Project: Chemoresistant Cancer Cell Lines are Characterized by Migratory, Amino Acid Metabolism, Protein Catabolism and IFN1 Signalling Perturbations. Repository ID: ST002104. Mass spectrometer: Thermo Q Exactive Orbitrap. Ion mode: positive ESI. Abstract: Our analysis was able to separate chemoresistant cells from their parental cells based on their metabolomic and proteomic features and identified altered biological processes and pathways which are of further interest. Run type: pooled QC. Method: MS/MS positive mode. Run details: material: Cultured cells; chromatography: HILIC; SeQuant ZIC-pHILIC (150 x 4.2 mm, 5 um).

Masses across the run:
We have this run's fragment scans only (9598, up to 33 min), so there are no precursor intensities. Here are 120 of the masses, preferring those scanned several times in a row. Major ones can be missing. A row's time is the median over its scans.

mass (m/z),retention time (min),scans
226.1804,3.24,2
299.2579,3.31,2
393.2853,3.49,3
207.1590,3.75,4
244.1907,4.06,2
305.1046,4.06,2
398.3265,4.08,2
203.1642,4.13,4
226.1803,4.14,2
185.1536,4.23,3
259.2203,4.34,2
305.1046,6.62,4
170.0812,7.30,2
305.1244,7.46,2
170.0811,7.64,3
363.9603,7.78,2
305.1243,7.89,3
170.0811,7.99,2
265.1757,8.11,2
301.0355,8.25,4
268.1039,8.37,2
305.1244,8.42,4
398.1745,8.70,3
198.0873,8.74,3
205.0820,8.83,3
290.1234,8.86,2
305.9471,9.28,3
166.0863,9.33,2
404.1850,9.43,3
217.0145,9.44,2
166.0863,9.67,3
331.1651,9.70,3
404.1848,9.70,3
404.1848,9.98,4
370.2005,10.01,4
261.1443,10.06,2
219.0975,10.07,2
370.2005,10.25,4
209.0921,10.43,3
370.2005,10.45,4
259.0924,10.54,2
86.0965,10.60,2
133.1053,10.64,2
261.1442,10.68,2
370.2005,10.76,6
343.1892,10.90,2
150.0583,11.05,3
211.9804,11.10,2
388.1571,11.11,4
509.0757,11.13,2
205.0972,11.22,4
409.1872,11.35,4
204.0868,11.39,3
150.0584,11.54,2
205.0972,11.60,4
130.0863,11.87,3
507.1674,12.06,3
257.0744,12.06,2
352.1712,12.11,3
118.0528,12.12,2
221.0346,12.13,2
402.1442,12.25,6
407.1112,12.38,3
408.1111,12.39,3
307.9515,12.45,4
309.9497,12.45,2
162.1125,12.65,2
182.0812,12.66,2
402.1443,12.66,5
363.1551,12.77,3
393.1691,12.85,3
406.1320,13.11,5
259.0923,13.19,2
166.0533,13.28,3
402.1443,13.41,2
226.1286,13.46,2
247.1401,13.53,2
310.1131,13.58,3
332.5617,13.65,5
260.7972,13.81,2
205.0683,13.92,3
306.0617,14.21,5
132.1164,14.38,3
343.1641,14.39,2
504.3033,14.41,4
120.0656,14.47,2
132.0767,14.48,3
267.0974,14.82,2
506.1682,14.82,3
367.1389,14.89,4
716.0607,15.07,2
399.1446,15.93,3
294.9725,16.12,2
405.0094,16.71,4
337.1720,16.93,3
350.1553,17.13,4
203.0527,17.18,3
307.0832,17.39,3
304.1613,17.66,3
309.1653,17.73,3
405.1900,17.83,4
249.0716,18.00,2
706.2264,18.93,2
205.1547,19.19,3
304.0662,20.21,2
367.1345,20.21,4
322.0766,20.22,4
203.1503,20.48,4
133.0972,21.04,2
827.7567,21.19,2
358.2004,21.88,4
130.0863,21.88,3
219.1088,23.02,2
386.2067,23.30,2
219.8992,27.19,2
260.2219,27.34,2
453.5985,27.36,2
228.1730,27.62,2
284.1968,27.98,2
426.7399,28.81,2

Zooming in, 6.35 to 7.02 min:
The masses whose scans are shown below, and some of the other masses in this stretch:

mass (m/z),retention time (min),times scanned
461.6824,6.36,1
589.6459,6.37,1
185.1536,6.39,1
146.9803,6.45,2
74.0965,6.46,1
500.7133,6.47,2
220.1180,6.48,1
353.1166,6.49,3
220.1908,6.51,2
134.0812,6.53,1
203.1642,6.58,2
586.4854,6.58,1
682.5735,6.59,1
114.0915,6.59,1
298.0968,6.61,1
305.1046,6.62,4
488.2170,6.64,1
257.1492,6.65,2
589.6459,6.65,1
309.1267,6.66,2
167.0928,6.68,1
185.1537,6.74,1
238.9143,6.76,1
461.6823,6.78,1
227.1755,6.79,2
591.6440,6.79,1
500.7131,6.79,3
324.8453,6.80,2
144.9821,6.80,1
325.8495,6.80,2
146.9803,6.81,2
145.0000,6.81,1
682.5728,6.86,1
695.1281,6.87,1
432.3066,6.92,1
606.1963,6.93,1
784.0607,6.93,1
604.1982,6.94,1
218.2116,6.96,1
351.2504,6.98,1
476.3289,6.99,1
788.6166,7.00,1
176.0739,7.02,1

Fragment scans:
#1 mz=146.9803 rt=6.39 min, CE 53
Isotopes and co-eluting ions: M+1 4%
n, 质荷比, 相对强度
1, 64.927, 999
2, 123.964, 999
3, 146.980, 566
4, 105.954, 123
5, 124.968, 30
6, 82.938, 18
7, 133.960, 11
Reads as inorganic or metal-containing ion. (p = 0.80)

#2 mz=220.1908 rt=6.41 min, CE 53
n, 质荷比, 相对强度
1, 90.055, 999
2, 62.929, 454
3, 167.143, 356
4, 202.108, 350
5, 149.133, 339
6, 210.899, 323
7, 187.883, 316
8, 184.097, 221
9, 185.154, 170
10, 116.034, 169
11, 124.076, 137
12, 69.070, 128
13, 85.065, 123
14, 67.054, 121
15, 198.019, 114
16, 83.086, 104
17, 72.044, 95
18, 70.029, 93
Tentative composition C11H26NO3+. (p = 0.78) The spectrum may be mixed.
Peak assignments:
  67.054 = C5H7+
  69.070 = C5H9+
  83.086 = C6H11+
  85.065 = C5H9O+
  149.133 = C11H17+
  167.143 = C11H19O+
  185.154 = C11H21O2+

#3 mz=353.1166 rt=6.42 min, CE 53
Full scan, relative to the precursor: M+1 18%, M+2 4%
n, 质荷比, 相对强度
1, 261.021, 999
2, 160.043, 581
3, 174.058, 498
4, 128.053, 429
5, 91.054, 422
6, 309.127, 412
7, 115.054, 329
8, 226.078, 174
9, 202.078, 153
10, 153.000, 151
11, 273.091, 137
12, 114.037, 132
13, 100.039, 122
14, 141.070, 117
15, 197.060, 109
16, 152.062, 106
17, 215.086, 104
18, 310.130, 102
Likely formula C16H20N2O5S ([M+H]+, ion C16H21N2O5S+). (p = 0.89).
Peak assignments:
  91.054 = C7H7+
  100.039 = C4H6NO2+
  114.037 = C5H8NS+
  115.054 = C9H7+
  128.053 = C6H10NS+
  141.070 = C11H9+
  153.000 = C7H5O2S+
  160.043 = C6H10NO2S+
  174.058 = C7H12NO2S+
  215.086 = C9H15N2O2S+
  226.078 = C10H14N2O2S+•
  261.021 = C13H9O4S+
  273.091 = C11H17N2O4S+
  309.127 = C15H21N2O3S+
Candidates for C16H20N2O5S [M+H]+, with the chance of each:
  Benzylpenicilloic acid, CC1(C)SC(C(NC(=O)Cc2ccccc2)C(=O)O)NC1C(=O)O 47%
  CC1(C)C(C(=O)O)N2C(=O)C(NC(=O)Cc3ccccc3)C2[SH]1O 13%
  CC1(C)SCC(NC(=O)OCc2ccccc2)C(=O)NC1C(=O)O 4%
  none of these 36%

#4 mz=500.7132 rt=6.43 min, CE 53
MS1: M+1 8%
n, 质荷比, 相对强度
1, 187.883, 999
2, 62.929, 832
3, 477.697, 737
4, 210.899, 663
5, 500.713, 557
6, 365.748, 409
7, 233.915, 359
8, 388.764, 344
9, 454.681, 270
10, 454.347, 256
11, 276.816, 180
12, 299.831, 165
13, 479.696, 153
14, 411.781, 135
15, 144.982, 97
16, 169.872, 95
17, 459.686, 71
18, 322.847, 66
Reads as inorganic or metal-containing ion. (p = 0.80)

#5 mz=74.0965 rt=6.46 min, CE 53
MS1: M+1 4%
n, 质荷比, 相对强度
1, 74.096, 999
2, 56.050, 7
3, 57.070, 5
Ion formula C4H12N+; adduct and structure open.

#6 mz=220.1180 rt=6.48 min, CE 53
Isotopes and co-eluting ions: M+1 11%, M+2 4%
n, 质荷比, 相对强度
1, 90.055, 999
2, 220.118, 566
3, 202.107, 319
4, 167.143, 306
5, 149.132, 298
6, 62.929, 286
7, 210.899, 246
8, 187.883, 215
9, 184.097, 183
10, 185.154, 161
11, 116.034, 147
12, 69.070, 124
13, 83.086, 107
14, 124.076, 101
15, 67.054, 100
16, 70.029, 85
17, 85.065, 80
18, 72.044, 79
[M+H]+ of C9H17NO5; best candidate, uncertain: pantothenic acid, CC(C)(CO)C(O)C(=O)NCCC(=O)O. (p = 0.58).
Peak assignments:
  67.054 = C5H7+
  69.070 = C5H9+
  70.029 = C3H4NO+
  72.044 = C3H6NO+
  83.086 = C6H11+
  85.065 = C5H9O+
  90.055 = C3H8NO2+
  116.034 = C4H6NO3+
  124.076 = C7H10NO+
  184.097 = C9H14NO3+
  202.107 = C9H16NO4+
  220.118 = precursor
Candidates for C9H17NO5 [M+H]+, with the chance of each:
  pantothenic acid, CC(C)(CO)C(O)C(=O)NCCC(=O)O 58%
  none of these 42%

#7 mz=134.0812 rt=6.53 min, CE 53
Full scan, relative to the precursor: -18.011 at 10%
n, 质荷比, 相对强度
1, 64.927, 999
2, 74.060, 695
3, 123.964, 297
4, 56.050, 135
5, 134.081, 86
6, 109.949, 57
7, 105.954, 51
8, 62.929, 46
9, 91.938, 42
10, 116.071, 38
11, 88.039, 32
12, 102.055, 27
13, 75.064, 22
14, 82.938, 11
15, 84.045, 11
Tentative composition C5H12NO3+. Some main peaks are unassigned, so the spectrum may be mixed.

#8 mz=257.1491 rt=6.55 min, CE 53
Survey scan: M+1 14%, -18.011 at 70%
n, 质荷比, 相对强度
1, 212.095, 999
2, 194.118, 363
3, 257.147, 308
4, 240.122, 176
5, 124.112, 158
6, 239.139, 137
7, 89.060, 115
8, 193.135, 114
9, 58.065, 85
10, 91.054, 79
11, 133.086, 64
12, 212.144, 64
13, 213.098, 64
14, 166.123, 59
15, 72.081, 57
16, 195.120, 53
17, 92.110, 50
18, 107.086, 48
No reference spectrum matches. Formula: undetermined. Losses from the precursor: NH3 to 240.122, H2O to 239.139. Small ions: 166.123 C10H16NO+, 133.086 C6H13O3+, 124.112 C8H14N+, 91.054 C7H7+, 89.060 C4H9O2+, 72.081 C4H10N+, 58.065 C3H8N+.

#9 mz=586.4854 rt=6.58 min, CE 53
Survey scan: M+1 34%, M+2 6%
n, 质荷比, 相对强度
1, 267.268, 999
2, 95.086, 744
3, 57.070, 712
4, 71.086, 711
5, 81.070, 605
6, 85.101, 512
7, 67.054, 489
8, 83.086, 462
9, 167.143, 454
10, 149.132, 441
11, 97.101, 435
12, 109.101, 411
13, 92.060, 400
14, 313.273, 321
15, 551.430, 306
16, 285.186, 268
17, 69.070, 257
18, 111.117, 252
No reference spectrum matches. Tentative formulas, best first: C34H68NO4S+ 0.14. Small ions: 167.143 C11H19O+, 149.132 C11H17+, 111.117 C8H15+, 109.101 C8H13+, 97.101 C7H13+, 95.086 C7H11+, 85.101 C6H13+, 83.086 C6H11+, 81.070 C6H9+, 71.086 C5H11+, 69.070 C5H9+, 67.054 C5H7+, 57.070 C4H9+.

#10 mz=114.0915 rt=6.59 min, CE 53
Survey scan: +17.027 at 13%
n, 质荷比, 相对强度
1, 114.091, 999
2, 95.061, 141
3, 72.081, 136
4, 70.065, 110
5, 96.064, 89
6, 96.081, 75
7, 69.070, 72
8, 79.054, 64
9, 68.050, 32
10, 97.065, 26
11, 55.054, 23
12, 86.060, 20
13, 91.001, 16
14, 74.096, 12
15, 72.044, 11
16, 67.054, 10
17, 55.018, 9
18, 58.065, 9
Ion formula C6H12NO+; adduct and structure open. May be an in-source fragment. (p = 1.00).
Peak assignments:
  55.018 = C3H3O+
  55.054 = C4H7+
  58.065 = C3H8N+
  67.054 = C5H7+
  68.050 = C4H6N+
  69.070 = C5H9+
  70.065 = C4H8N+
  72.044 = C3H6NO+
  72.081 = C4H10N+
  79.054 = C6H7+
  86.060 = C4H8NO+
  96.081 = C6H10N+
  114.091 = precursor

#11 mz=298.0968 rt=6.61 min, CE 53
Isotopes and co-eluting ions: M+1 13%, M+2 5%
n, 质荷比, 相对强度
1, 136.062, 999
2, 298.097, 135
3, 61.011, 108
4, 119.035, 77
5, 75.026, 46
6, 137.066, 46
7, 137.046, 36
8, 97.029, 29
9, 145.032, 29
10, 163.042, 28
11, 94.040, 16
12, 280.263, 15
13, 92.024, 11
Neutral formula C11H15N5O3S ([M+H]+); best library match 5'-methylthioadenosine, SMILES n1cnc2c(ncn2C2OC(CSC)C(O)C2O)c1N.
Peak assignments:
  61.011 = C2H5S+
  75.026 = C3H7S+
  94.040 = C4H4N3+
  97.029 = C5H5O2+
  119.035 = C5H3N4+
  136.062 = C5H6N5+ protonated adenine
  137.046 = C5H5N4O+
  298.097 = precursor

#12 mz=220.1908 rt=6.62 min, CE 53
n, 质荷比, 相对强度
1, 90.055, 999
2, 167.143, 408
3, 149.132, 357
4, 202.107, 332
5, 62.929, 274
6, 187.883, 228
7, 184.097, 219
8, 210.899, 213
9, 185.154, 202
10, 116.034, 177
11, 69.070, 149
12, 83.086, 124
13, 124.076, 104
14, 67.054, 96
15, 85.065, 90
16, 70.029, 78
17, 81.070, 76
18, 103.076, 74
Tentative composition C11H26NO3+. (p = 0.78) The spectrum may be mixed.
Peak assignments:
  67.054 = C5H7+
  69.070 = C5H9+
  81.070 = C6H9+
  83.086 = C6H11+
  85.065 = C5H9O+
  103.076 = C5H11O2+
  149.132 = C11H17+
  167.143 = C11H19O+
  185.154 = C11H21O2+

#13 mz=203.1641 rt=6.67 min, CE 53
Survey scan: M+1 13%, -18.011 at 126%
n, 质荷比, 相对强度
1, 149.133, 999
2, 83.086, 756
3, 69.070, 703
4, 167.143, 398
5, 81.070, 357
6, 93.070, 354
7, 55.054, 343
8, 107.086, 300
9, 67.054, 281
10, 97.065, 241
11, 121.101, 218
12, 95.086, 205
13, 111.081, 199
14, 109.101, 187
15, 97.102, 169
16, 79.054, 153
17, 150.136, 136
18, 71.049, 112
Likely formula C11H22O3 ([M+H]+, ion C11H23O3+). (p = 0.97).
Peak assignments:
  55.054 = C4H7+
  67.054 = C5H7+
  69.070 = C5H9+
  71.049 = C4H7O+
  79.054 = C6H7+
  81.070 = C6H9+
  83.086 = C6H11+
  93.070 = C7H9+
  95.086 = C7H11+
  97.065 = C6H9O+
  97.102 = C7H13+
  107.086 = C8H11+
  109.101 = C8H13+
  111.081 = C7H11O+
  121.101 = C9H13+
  149.133 = C11H17+
  167.143 = C11H19O+
Candidates for C11H22O3 [M+H]+, with the chance of each:
  11-hydroxyundecanoic acid, O=C(O)CCCCCCCCCCO 24%
  none of these 76%

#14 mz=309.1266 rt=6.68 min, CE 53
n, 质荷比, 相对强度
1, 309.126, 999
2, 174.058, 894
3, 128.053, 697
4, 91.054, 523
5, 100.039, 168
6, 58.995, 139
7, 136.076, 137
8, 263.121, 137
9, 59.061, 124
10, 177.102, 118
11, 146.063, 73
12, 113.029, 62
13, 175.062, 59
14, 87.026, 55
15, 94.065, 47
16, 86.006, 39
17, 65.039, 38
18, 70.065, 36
Ion formula C15H21N2O3S+; adduct and structure open. (p = 1.00).
Peak assignments:
  58.995 = C2H3S+
  59.061 = C2H7N2+
  65.039 = C5H5+
  86.006 = C3H4NS+
  87.026 = C4H7S+
  91.054 = C7H7+
  94.065 = C6H8N+
  100.039 = C4H6NO2+
  128.053 = C6H10NS+
  136.076 = C8H10NO+
  146.063 = C6H12NOS+
  174.058 = C7H12NO2S+
  177.102 = C10H13N2O+
  263.121 = C14H19N2OS+
  309.126 = precursor

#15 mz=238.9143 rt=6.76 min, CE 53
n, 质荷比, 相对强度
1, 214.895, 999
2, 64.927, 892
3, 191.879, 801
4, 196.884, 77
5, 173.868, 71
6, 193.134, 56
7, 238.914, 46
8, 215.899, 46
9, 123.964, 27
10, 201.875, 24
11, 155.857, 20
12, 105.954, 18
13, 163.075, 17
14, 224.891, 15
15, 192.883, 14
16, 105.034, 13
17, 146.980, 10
Reads as inorganic or metal-containing ion. (p = 0.80) The spectrum may be mixed.

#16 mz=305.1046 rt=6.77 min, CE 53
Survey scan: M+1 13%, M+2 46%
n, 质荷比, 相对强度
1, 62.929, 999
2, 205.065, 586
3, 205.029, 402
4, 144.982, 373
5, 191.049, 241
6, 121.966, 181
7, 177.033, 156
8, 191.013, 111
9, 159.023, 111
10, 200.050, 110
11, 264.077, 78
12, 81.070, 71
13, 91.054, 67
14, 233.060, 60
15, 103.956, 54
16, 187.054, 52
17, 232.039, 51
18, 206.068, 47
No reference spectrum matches. Formula: undetermined. Small ions: 91.054 C7H7+, 81.070 C6H9+.

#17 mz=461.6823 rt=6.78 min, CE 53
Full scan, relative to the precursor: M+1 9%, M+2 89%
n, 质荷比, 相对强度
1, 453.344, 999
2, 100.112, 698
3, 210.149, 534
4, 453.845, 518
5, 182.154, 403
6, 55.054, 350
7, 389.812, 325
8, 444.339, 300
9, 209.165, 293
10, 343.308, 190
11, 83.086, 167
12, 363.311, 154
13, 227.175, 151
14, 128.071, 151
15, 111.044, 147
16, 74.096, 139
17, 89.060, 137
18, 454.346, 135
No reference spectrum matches. Formula: undetermined. Small ions: 128.071 C6H10NO2+, 111.044 C6H7O2+, 100.112 C6H14N+, 89.060 C4H9O2+, 83.086 C6H11+, 74.096 C4H12N+, 55.054 C4H7+.

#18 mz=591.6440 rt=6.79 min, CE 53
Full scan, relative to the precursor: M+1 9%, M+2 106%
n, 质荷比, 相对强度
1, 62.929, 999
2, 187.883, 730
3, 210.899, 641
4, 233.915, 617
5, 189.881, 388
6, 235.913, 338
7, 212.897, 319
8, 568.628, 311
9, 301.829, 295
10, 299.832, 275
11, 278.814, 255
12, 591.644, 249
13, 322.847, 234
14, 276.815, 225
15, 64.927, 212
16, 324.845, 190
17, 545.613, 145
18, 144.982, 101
Reads as inorganic or metal-containing ion. (p = 0.80)

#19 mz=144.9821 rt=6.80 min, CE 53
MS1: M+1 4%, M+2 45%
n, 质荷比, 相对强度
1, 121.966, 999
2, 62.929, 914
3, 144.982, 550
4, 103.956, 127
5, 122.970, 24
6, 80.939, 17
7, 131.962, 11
Reads as inorganic or metal-containing ion. (p = 0.80)

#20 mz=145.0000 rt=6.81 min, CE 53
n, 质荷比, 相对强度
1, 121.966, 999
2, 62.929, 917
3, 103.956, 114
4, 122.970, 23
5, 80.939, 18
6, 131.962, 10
Reads as inorganic or metal-containing ion. (p = 0.80) The spectrum may be mixed.

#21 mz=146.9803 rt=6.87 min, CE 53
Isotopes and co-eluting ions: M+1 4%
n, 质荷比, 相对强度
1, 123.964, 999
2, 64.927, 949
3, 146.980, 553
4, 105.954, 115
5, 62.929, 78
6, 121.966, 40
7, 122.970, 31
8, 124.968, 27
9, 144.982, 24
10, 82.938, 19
Reads as inorganic or metal-containing ion. (p = 0.80)

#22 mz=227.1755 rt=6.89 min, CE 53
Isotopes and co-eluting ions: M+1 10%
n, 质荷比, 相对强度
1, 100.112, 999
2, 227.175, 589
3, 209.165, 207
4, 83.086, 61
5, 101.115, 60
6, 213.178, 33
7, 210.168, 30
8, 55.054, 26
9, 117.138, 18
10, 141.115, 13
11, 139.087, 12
Ion formula C12H23N2O2+; adduct and structure open. (p = 1.00).
Peak assignments:
  83.086 = C6H11+
  100.112 = C6H14N+
  209.165 = C12H21N2O+
  227.175 = precursor

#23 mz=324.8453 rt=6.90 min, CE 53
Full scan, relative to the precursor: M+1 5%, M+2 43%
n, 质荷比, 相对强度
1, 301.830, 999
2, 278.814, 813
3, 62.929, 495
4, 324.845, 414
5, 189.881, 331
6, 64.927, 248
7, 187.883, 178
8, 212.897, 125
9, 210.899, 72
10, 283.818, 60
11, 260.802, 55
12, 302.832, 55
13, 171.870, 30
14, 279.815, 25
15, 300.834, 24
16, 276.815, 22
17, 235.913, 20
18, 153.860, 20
Reads as inorganic or metal-containing ion. (p = 0.80)

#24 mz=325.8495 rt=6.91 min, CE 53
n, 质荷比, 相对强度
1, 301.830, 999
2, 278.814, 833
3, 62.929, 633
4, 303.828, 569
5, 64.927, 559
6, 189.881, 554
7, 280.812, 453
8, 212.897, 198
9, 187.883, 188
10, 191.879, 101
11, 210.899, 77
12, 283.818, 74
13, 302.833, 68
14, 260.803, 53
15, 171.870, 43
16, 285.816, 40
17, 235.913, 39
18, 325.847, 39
Reads as inorganic or metal-containing ion. (p = 0.80)

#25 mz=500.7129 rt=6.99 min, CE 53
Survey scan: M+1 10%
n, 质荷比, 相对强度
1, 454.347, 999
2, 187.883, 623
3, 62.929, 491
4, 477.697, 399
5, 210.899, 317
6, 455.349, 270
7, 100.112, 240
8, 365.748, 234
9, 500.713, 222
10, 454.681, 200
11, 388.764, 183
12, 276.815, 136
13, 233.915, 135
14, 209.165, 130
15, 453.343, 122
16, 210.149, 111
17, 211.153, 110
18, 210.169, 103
Reads as inorganic or metal-containing ion. A better scan would help confirm this. (p = 0.78)

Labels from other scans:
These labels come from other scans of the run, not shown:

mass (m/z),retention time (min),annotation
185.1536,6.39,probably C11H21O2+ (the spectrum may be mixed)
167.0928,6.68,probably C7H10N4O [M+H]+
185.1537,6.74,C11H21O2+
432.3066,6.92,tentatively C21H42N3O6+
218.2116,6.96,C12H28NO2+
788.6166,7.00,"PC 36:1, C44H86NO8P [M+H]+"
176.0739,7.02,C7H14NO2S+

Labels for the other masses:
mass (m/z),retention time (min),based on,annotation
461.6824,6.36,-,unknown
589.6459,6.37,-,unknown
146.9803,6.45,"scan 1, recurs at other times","probably an inorganic or metal-containing ion (perhaps background, or a peak's tail)"
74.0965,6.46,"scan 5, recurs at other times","probably C4H12N+ (perhaps background, or a peak's tail)"
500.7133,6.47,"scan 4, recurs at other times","probably an inorganic or metal-containing ion (perhaps background, or a peak's tail)"
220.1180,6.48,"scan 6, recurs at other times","tentatively pantothenic acid, C9H17NO5 [M+H]+ (perhaps background, or a peak's tail)"
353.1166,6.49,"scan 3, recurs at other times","probably C16H20N2O5S [M+H]+ (perhaps background, or a peak's tail)"
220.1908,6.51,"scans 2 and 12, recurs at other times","tentatively C11H26NO3+ (the spectrum may be mixed) (perhaps background, or a peak's tail)"
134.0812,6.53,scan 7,tentatively C5H12NO3+ (the spectrum may be mixed)
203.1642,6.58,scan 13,probably C11H22O3 [M+H]+
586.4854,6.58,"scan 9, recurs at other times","unknown (perhaps background, or a peak's tail)"
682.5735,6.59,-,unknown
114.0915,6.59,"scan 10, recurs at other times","C6H12NO+ (perhaps background, or a peak's tail)"
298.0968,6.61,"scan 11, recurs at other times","putatively 5'-methylthioadenosine, C11H15N5O3S [M+H]+ (perhaps background, or a peak's tail)"
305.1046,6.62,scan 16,unknown
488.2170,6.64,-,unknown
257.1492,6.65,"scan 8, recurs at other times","unknown (perhaps background, or a peak's tail)"
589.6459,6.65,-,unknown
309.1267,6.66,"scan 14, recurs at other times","C15H21N2O3S+ (perhaps background, or a peak's tail)"
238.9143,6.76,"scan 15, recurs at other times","probably an inorganic or metal-containing ion (perhaps background, or a peak's tail)"
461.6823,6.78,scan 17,unknown
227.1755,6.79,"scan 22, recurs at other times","C12H23N2O2+ (perhaps background, or a peak's tail)"
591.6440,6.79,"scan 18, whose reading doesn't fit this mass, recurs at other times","unknown (perhaps background, or a peak's tail)"
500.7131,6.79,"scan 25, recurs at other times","probably an inorganic or metal-containing ion (perhaps background, or a peak's tail)"
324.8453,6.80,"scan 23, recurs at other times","probably an inorganic or metal-containing ion (perhaps background, or a peak's tail)"
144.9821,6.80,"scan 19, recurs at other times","probably an inorganic or metal-containing ion (perhaps background, or a peak's tail)"
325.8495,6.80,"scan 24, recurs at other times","probably an inorganic or metal-containing ion (perhaps background, or a peak's tail)"
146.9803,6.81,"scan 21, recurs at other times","probably an inorganic or metal-containing ion (perhaps background, or a peak's tail)"
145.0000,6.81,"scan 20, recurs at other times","probably an inorganic or metal-containing ion (perhaps background, or a peak's tail)"
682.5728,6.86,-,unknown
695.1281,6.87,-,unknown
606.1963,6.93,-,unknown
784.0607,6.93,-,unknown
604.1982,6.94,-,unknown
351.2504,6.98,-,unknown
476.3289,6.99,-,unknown